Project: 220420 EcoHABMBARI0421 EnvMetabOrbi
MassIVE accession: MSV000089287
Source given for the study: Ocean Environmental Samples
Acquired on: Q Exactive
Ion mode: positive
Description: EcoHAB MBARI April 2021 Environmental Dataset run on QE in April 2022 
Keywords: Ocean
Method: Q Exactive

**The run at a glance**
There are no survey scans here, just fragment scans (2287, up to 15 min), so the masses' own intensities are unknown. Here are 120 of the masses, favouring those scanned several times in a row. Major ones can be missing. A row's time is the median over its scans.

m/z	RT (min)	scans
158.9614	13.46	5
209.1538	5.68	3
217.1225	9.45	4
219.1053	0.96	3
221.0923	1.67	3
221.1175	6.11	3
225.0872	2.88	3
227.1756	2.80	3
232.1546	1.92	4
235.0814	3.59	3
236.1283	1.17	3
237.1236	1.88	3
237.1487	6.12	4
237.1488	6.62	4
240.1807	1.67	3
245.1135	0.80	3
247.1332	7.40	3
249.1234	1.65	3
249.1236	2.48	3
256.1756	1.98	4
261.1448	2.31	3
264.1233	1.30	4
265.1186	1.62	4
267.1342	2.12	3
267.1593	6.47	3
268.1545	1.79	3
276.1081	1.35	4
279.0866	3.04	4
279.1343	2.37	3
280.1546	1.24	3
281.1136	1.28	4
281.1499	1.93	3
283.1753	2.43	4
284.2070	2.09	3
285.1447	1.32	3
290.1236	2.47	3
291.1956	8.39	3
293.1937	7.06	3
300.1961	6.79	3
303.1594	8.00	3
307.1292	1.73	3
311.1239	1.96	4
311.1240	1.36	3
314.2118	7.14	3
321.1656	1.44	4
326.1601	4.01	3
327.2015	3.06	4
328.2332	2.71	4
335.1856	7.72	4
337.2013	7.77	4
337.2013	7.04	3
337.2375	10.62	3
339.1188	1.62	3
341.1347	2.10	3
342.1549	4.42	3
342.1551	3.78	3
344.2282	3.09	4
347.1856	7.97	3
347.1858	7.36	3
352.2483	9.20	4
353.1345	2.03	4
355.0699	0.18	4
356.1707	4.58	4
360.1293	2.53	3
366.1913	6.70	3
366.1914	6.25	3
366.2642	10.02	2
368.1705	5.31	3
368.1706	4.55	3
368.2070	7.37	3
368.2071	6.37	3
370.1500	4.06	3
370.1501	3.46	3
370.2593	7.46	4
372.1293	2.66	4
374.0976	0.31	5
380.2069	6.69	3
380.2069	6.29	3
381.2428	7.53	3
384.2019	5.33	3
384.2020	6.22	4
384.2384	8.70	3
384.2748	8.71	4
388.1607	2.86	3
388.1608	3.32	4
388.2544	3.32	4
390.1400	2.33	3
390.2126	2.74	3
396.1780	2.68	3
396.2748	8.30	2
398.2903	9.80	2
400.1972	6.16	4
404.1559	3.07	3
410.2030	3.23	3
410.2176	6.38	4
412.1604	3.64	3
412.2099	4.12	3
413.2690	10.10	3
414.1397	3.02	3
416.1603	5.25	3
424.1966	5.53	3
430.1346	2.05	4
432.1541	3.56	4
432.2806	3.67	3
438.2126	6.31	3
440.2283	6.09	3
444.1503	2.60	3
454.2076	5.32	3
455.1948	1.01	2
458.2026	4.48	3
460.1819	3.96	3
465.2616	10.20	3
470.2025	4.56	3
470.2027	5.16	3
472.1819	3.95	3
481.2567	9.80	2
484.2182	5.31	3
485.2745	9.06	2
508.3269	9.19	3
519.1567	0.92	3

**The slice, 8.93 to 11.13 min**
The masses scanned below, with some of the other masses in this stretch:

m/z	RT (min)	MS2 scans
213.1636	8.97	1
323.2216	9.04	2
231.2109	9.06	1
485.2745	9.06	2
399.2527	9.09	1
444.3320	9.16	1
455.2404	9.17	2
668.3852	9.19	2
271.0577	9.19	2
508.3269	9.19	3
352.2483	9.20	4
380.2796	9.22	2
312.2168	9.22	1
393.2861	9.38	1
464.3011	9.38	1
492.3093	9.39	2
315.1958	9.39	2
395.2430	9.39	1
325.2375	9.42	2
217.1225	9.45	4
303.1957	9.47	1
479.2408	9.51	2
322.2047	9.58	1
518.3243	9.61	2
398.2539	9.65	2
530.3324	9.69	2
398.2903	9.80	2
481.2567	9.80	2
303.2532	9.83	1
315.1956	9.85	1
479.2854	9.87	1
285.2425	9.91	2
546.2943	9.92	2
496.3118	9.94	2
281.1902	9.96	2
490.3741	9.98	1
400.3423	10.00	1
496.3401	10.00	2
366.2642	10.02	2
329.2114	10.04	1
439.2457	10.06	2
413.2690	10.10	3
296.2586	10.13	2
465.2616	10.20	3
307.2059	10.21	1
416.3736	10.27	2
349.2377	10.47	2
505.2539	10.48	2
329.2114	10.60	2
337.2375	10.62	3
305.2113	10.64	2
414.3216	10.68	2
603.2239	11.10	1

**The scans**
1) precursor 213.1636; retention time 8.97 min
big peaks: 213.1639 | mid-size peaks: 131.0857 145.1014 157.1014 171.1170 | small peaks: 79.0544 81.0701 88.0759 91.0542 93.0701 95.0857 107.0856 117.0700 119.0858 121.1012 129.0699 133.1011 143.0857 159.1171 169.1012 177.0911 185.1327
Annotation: Composition C16H21+; not identified further. (p = 1.00).
Annotated peaks: 213.1639 C16H21+ precursor; 185.1327 C14H17+ loss of C2H4; 171.1170 C13H15+ loss of C3H6; 169.1012 C13H13+ loss of C3H8; 159.1171 C12H15+ loss of C4H6; 157.1014 C12H13+ loss of C4H8; 145.1014 C11H13+ loss of C5H8; 143.0857 C11H11+ loss of C5H10; 131.0857 C10H11+ loss of C6H10; 129.0699 C10H9+ loss of C6H12; 121.1012 C9H13+ loss of C7H8; 119.0858 C9H11+ loss of C7H10; 117.0700 C9H9+ loss of C7H12; 107.0856 C8H11+ loss of C8H10; 95.0857 C7H11+ loss of C9H10; 93.0701 C7H9+ loss of C9H12; 91.0542 C7H7+ loss of C9H14; 81.0701 C6H9+ loss of C10H12; 79.0544 C6H7+ loss of C10H14

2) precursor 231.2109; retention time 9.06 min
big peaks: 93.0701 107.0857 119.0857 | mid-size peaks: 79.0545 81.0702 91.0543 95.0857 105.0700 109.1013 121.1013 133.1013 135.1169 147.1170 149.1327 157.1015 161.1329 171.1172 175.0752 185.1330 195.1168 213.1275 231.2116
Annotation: Composition C17H27+; not identified further. (p = 1.00).
Annotated peaks: 231.2116 C17H27+ precursor; 161.1329 C12H17+ loss of C5H10; 149.1327 C11H17+ loss of C6H10; 147.1170 C11H15+ loss of C6H12; 135.1169 C10H15+ loss of C7H12; 121.1013 C9H13+ loss of C8H14; 119.0857 C9H11+ loss of C8H16; 109.1013 C8H13+ loss of C9H14; 107.0857 C8H11+ loss of C9H16; 105.0700 C8H9+ loss of C9H18; 95.0857 C7H11+ loss of C10H16; 93.0701 C7H9+ loss of C10H18; 91.0543 C7H7+ loss of C10H20; 81.0702 C6H9+ loss of C11H18; 79.0545 C6H7+ loss of C11H20

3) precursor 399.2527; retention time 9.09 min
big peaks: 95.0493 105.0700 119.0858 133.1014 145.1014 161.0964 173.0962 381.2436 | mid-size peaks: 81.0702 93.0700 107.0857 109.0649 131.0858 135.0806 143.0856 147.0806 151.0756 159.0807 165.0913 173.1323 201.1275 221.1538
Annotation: Level 3: related to the [M+H]+ ion of terpestacin, CC1=CCC2(C)C(=O)C(=O)C(=C(C)CO)C2CCC(C)C(O)CCC(C)=CCC1, with -H4 (-4.0313 Da). Ion C25H35O4+, neutral C25H34O4. The scaffold is a hypothesis.
Annotated peaks: 381.2436 C25H33O3+ loss of H2O; 201.1275 C14H17O+ loss of C11H18O3; 173.1323 C13H17+; 173.0962 C12H13O+; 161.0964 C11H13O+; 159.0807 C11H11O+; 151.0756 C9H11O2+; 145.1014 C11H13+; 143.0856 C11H11+; 135.0806 C9H11O+; 131.0858 C10H11+; 119.0858 C9H11+; 107.0857 C8H11+; 105.0700 C8H9+; 93.0700 C7H9+; 81.0702 C6H9+

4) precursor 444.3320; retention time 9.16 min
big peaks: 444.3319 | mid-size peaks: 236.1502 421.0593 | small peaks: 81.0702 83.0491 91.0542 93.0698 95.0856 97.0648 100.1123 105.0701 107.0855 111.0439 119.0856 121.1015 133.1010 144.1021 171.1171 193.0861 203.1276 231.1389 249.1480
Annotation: Lipid: LDGTS 14:1 (C24H45NO6, [M+H]+).
Annotated peaks: 444.3319 C24H46NO6+ precursor; 236.1502 C10H22NO5+; 231.1389 C15H19O2+; 203.1276 C10H19O4+; 193.0861 C11H13O3+; 171.1171 C13H15+; 144.1021 C7H14NO2+; 121.1015 C9H13+; 119.0856 C9H11+; 111.0439 C6H7O2+; 107.0855 C8H11+; 105.0701 C8H9+; 100.1123 C6H14N+; 97.0648 C6H9O+; 95.0856 C7H11+; 93.0698 C7H9+; 91.0542 C7H7+; 83.0491 C5H7O+; 81.0702 C6H9+

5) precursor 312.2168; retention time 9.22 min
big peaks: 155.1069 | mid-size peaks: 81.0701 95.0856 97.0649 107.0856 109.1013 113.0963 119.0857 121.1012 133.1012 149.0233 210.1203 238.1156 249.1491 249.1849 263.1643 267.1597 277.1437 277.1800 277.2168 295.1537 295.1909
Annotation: C17H30NO4+; most likely C17H26O4 as [M+NH4]+. No structure assigned. (p = 0.94).
Annotated peaks: 295.1909 C17H27O4+ loss of NH3; 277.1800 C17H25O3+ loss of H2O + NH3; 267.1597 C15H23O4+ loss of C2H7N; 263.1643 C16H23O3+; 249.1849 C16H25O2+ loss of CH5NO2; 249.1491 C15H21O3+; 155.1069 C9H15O2+ loss of C8H15NO2; 149.0233 C8H5O3+; 121.1012 C9H13+ loss of C8H17NO4; 119.0857 C9H11+ loss of C8H19NO4; 113.0963 C7H13O+ loss of C10H17NO3; 109.1013 C8H13+; 107.0856 C8H11+; 97.0649 C6H9O+; 95.0856 C7H11+; 81.0701 C6H9+

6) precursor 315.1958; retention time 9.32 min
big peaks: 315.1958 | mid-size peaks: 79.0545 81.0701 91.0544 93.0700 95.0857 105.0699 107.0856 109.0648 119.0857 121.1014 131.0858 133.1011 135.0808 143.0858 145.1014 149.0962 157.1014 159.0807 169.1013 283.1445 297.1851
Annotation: Composition C20H27O3+; not identified further. (p = 1.00).
Annotated peaks: 315.1958 C20H27O3+ precursor; 297.1851 C20H25O2+ loss of H2O; 169.1013 C13H13+ loss of C7H14O3; 159.0807 C11H11O+ loss of C9H16O2; 157.1014 C12H13+ loss of C8H14O3; 149.0962 C10H13O+ loss of C10H14O2; 145.1014 C11H13+ loss of C9H14O3; 143.0858 C11H11+ loss of C9H16O3; 135.0808 C9H11O+ loss of C11H16O2; 131.0858 C10H11+ loss of C10H16O3; 121.1014 C9H13+ loss of C11H14O3; 119.0857 C9H11+ loss of C11H16O3; 109.0648 C7H9O+; 107.0856 C8H11+; 105.0699 C8H9+; 95.0857 C7H11+; 93.0700 C7H9+; 91.0544 C7H7+; 81.0701 C6H9+; 79.0545 C6H7+

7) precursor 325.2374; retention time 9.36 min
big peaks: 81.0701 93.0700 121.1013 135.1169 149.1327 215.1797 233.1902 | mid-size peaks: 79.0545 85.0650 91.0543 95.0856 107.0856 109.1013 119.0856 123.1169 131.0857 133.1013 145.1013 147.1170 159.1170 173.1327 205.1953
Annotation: Composition C19H33O4+; not identified further. (p = 1.00).
Annotated peaks: 233.1902 C16H25O+ loss of C3H8O3; 215.1797 C16H23+; 205.1953 C15H25+ loss of C4H8O4; 173.1327 C13H17+; 159.1170 C12H15+; 149.1327 C11H17+ loss of C8H16O4; 147.1170 C11H15+ loss of C8H18O4; 145.1013 C11H13+; 135.1169 C10H15+ loss of C9H18O4; 131.0857 C10H11+; 123.1169 C9H15+; 121.1013 C9H13+; 119.0856 C9H11+; 109.1013 C8H13+; 107.0856 C8H11+; 95.0856 C7H11+; 93.0700 C7H9+; 91.0543 C7H7+; 85.0650 C5H9O+; 81.0701 C6H9+; 79.0545 C6H7+

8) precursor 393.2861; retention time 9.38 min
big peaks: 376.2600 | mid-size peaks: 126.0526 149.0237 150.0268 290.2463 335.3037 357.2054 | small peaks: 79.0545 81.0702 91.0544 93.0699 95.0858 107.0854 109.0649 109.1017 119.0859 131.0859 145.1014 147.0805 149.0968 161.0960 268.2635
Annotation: Best formula C21H36N4O3 as [M+H]+; not identified further.
Annotated peaks: 376.2600 C21H34N3O3+ loss of NH3; 290.2463 C17H30N4+•; 268.2635 C17H34NO+ loss of C4H3N3O2; 161.0960 C11H13O+; 149.0968 C10H13O+; 149.0237 C8H5O3+; 147.0805 C10H11O+; 145.1014 C11H13+; 131.0859 C10H11+; 119.0859 C9H11+; 109.1017 C8H13+; 109.0649 C7H9O+; 107.0854 C8H11+; 95.0858 C7H11+; 93.0699 C7H9+; 91.0544 C7H7+; 81.0702 C6H9+; 79.0545 C6H7+

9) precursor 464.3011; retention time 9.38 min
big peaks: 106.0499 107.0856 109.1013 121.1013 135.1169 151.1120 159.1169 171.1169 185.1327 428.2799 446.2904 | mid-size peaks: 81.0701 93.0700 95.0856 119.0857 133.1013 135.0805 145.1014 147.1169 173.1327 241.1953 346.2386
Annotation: Composition C26H42NO6+; not identified further. (p = 1.00).
Annotated peaks: 446.2904 C26H40NO5+ loss of H2O; 428.2799 C26H38NO4+ loss of 2 H2O; 346.2386 C21H32NO3+ loss of C5H10O3; 241.1953 C18H25+; 185.1327 C14H17+; 173.1327 C13H17+; 171.1169 C13H15+; 159.1169 C12H15+; 151.1120 C10H15O+; 147.1169 C11H15+; 145.1014 C11H13+; 135.1169 C10H15+; 135.0805 C9H11O+; 121.1013 C9H13+; 119.0857 C9H11+; 109.1013 C8H13+; 107.0856 C8H11+; 106.0499 C3H8NO3+; 95.0856 C7H11+; 93.0700 C7H9+; 81.0701 C6H9+

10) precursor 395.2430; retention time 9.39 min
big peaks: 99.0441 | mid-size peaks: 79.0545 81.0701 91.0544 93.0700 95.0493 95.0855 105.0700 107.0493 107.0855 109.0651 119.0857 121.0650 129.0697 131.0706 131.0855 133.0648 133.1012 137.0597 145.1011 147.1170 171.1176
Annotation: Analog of 4-acetyloxy-8-(3-oxo-2-pent-2-enylcyclopenten-1-yl)octanoic acid (CCC=CCC1=C(CCCCC(CCC(=O)O)OC(C)=O)CCC1=O); mass difference +44.0262, +C2H4O. Ion C22H35O6+, neutral C22H34O6. Treat the relationship as a lead only.
Annotated peaks: 171.1176 C13H15+; 147.1170 C11H15+; 145.1011 C11H13+; 133.0648 C9H9O+; 131.0855 C10H11+; 129.0697 C10H9+; 121.0650 C8H9O+; 119.0857 C9H11+; 109.0651 C7H9O+; 107.0855 C8H11+; 107.0493 C7H7O+; 105.0700 C8H9+; 99.0441 C5H7O2+; 95.0855 C7H11+; 95.0493 C6H7O+; 93.0700 C7H9+; 91.0544 C7H7+; 81.0701 C6H9+; 79.0545 C6H7+

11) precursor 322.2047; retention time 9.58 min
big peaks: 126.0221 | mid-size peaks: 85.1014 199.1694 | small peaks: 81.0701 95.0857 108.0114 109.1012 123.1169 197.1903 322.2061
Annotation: C15H32NO4S+; most likely C15H31NO4S as [M+H]+. No structure assigned. (p = 0.97). Likely class: Fatty Acyls.
Annotated peaks: 322.2061 C15H32NO4S+ precursor; 199.1694 C12H23O2+ loss of C3H9NO2S; 197.1903 C13H25O+ loss of C2H7NO3S; 126.0221 C2H8NO3S+ loss of C13H24O; 109.1012 C8H13+; 95.0857 C7H11+; 85.1014 C6H13+; 81.0701 C6H9+

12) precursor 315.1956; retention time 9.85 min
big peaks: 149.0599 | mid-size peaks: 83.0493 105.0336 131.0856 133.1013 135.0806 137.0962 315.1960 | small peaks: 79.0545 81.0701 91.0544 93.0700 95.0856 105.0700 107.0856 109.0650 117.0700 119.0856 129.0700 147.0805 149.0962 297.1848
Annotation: Composition C20H27O3+; not identified further. (p = 1.00).
Annotated peaks: 315.1960 C20H27O3+ precursor; 297.1848 C20H25O2+ loss of H2O; 149.0962 C10H13O+ loss of C10H14O2; 149.0599 C9H9O2+ loss of C11H18O; 147.0805 C10H11O+ loss of C10H16O2; 137.0962 C9H13O+ loss of C11H14O2; 135.0806 C9H11O+ loss of C11H16O2; 131.0856 C10H11+ loss of C10H16O3; 129.0700 C10H9+ loss of C10H18O3; 119.0856 C9H11+ loss of C11H16O3; 117.0700 C9H9+ loss of C11H18O3; 109.0650 C7H9O+; 107.0856 C8H11+; 105.0700 C8H9+; 105.0336 C7H5O+; 95.0856 C7H11+; 93.0700 C7H9+; 91.0544 C7H7+; 83.0493 C5H7O+; 81.0701 C6H9+; 79.0545 C6H7+

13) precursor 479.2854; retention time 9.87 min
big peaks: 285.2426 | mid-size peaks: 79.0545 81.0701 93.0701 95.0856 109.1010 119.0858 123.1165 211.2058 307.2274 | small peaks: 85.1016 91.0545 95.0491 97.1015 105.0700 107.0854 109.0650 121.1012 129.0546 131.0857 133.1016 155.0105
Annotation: C23H43O10+; most likely C23H42O10 as [M+H]+. No structure assigned. (p = 0.98).
Annotated peaks: 285.2426 C17H33O3+ loss of C6H10O7; 211.2058 C14H27O+; 131.0857 C10H11+; 129.0546 C6H9O3+; 123.1165 C9H15+; 121.1012 C9H13+; 119.0858 C9H11+; 109.1010 C8H13+; 109.0650 C7H9O+; 107.0854 C8H11+; 105.0700 C8H9+; 97.1015 C7H13+; 95.0856 C7H11+; 95.0491 C6H7O+; 93.0701 C7H9+; 91.0545 C7H7+; 85.1016 C6H13+; 81.0701 C6H9+; 79.0545 C6H7+

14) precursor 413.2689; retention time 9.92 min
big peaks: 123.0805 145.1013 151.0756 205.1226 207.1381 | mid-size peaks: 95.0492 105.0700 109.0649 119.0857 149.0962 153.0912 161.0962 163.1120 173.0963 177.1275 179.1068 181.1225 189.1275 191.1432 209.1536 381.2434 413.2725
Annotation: Composition C26H37O4+; not identified further. (p = 0.98).
Annotated peaks: 413.2725 C26H37O4+ precursor; 381.2434 C25H33O3+ loss of CH4O; 209.1536 C13H21O2+; 207.1381 C13H19O2+; 205.1226 C13H17O2+; 191.1432 C13H19O+; 189.1275 C13H17O+; 181.1225 C11H17O2+; 179.1068 C11H15O2+; 177.1275 C12H17O+; 173.0963 C12H13O+; 163.1120 C11H15O+; 161.0962 C11H13O+; 153.0912 C9H13O2+; 151.0756 C9H11O2+; 149.0962 C10H13O+; 145.1013 C11H13+; 123.0805 C8H11O+; 119.0857 C9H11+; 109.0649 C7H9O+; 105.0700 C8H9+; 95.0492 C6H7O+

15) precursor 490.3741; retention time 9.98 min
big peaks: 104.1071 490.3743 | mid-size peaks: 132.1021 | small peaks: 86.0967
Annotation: Composition C26H52NO7+; not identified further. (p = 0.99).
Annotated peaks: 490.3743 C26H52NO7+ precursor; 132.1021 C6H14NO2+; 104.1071 C5H14NO+

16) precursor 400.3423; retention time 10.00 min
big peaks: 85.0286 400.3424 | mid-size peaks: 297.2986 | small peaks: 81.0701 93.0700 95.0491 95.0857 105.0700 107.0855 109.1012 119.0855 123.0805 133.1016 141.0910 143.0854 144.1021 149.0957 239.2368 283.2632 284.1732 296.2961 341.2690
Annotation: CAR 16:0, C23H45NO4, [M+H]+; acylcarnitine by its class-specific fragments.
Annotated peaks: 400.3424 C23H46NO4+ precursor; 341.2690 C20H37O4+ loss of C3H9N; 95.0857 C7H11+; 85.0286 C4H5O2+

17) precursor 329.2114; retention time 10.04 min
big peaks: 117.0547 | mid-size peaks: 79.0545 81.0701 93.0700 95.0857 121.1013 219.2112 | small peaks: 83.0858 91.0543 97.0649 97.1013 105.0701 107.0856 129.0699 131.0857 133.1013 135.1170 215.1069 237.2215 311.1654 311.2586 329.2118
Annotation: Composition C21H29O3+; not identified further. (p = 1.00).
Annotated peaks: 329.2118 C21H29O3+ precursor; 215.1069 C14H15O2+ loss of C7H14O; 135.1170 C10H15+ loss of C11H14O3; 131.0857 C10H11+ loss of C11H18O3; 129.0699 C10H9+; 121.1013 C9H13+; 117.0547 C5H9O3+; 107.0856 C8H11+; 105.0701 C8H9+; 97.1013 C7H13+; 97.0649 C6H9O+; 95.0857 C7H11+; 93.0700 C7H9+; 91.0543 C7H7+; 83.0858 C6H11+; 81.0701 C6H9+; 79.0545 C6H7+

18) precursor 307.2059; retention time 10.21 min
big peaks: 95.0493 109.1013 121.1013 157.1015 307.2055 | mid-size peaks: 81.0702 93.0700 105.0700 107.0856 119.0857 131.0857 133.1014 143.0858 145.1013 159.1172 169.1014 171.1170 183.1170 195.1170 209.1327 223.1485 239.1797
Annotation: Composition C22H27O+; not identified further. (p = 0.99).
Annotated peaks: 307.2055 C22H27O+ precursor; 239.1797 C18H23+ loss of C4H4O; 223.1485 C17H19+ loss of C5H8O; 209.1327 C16H17+ loss of C6H10O; 195.1170 C15H15+ loss of C7H12O; 183.1170 C14H15+ loss of C8H12O; 171.1170 C13H15+ loss of C9H12O; 169.1014 C13H13+ loss of C9H14O; 159.1172 C12H15+ loss of C10H12O; 157.1015 C12H13+ loss of C10H14O; 145.1013 C11H13+ loss of C11H14O; 143.0858 C11H11+ loss of C11H16O; 131.0857 C10H11+ loss of C12H16O; 121.1013 C9H13+ loss of C13H14O; 119.0857 C9H11+ loss of C13H16O; 109.1013 C8H13+ loss of C14H14O; 107.0856 C8H11+; 105.0700 C8H9+; 95.0493 C6H7O+; 93.0700 C7H9+; 81.0702 C6H9+

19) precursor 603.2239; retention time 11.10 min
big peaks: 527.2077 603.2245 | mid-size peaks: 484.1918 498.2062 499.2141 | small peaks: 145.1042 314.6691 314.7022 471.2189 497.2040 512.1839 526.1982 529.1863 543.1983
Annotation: Tentative composition C35H31N4O6+. (p = 0.57).
Ranked candidates for C35H30N4O6 [M+H]+: C=CC1=C(C)C2=NC1=CC1=C(C)C3=C(O)C(O)(C(=O)OC)C(=C4N=C(C=c5[nH]c(c(C=C)c5C)=C2)C(C)=C4C=CC(=O)O)C3=N1 0.46; none of these 0.54
Annotated peaks: 603.2245 C35H31N4O6+ precursor; 529.1863 C32H25N4O4+ loss of C3H6O2; 527.2077 C33H27N4O3+ loss of C2H4O3; 526.1982 C30H28N3O6+ loss of C5H3N; 499.2141 C32H27N4O2+ loss of C3H4O4; 498.2062 C34H28NO3+ loss of CH3N3O3; 484.1918 C33H26NO3+ loss of C2H5N3O3; 471.2189 C31H27N4O+ loss of C4H4O5

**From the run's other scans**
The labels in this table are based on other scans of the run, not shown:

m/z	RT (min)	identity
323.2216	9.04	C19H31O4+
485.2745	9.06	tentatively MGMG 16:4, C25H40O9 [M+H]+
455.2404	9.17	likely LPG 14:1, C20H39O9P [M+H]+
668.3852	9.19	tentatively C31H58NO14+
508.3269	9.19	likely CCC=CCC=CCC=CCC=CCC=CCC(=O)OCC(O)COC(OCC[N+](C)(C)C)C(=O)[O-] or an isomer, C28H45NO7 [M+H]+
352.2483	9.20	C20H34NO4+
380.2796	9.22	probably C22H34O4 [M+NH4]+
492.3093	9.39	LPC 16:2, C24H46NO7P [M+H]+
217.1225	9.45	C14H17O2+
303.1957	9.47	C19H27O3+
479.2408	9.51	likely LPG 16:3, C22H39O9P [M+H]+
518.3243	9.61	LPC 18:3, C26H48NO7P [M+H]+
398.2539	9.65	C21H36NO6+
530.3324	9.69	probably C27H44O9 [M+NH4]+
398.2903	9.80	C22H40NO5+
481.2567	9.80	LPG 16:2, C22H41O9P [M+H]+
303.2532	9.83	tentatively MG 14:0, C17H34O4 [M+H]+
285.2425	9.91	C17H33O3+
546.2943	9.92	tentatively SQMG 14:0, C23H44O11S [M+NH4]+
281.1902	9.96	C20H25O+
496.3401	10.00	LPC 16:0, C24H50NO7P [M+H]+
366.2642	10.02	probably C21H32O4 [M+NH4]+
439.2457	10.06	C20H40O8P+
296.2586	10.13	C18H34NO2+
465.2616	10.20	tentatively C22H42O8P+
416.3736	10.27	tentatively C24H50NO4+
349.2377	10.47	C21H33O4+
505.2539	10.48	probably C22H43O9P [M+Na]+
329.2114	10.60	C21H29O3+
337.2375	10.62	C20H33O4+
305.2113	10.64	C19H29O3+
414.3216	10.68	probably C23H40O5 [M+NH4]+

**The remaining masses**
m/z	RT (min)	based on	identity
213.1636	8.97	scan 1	C16H21+
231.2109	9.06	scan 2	C17H27+
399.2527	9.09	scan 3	probably C25H34O4 [M+H]+
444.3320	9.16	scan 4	LDGTS 14:1, C24H45NO6 [M+H]+
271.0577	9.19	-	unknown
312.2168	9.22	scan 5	probably C17H26O4 [M+NH4]+
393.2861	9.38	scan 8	probably C21H36N4O3 [M+H]+
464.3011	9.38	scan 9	C26H42NO6+
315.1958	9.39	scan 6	C20H27O3+
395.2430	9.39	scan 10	C22H35O6+
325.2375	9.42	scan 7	C19H33O4+
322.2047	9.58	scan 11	probably C15H31NO4S [M+H]+
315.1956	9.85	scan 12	C20H27O3+
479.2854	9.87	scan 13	probably C23H42O10 [M+H]+
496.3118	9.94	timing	probably [M+NH4]+ of the molecule that gives 479.2854 (C23H42O10)
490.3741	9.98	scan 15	C26H52NO7+
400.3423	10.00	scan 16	CAR 16:0, C23H45NO4 [M+H]+
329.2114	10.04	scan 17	C21H29O3+
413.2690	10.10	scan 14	C26H37O4+
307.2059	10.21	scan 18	C22H27O+
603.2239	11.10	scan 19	tentatively C35H31N4O6+

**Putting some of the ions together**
- At 9.87 min, 2 masses probably come from one molecule, C23H42O10: 479.2854 [M+H]+ and 496.3118 [M+NH4]+.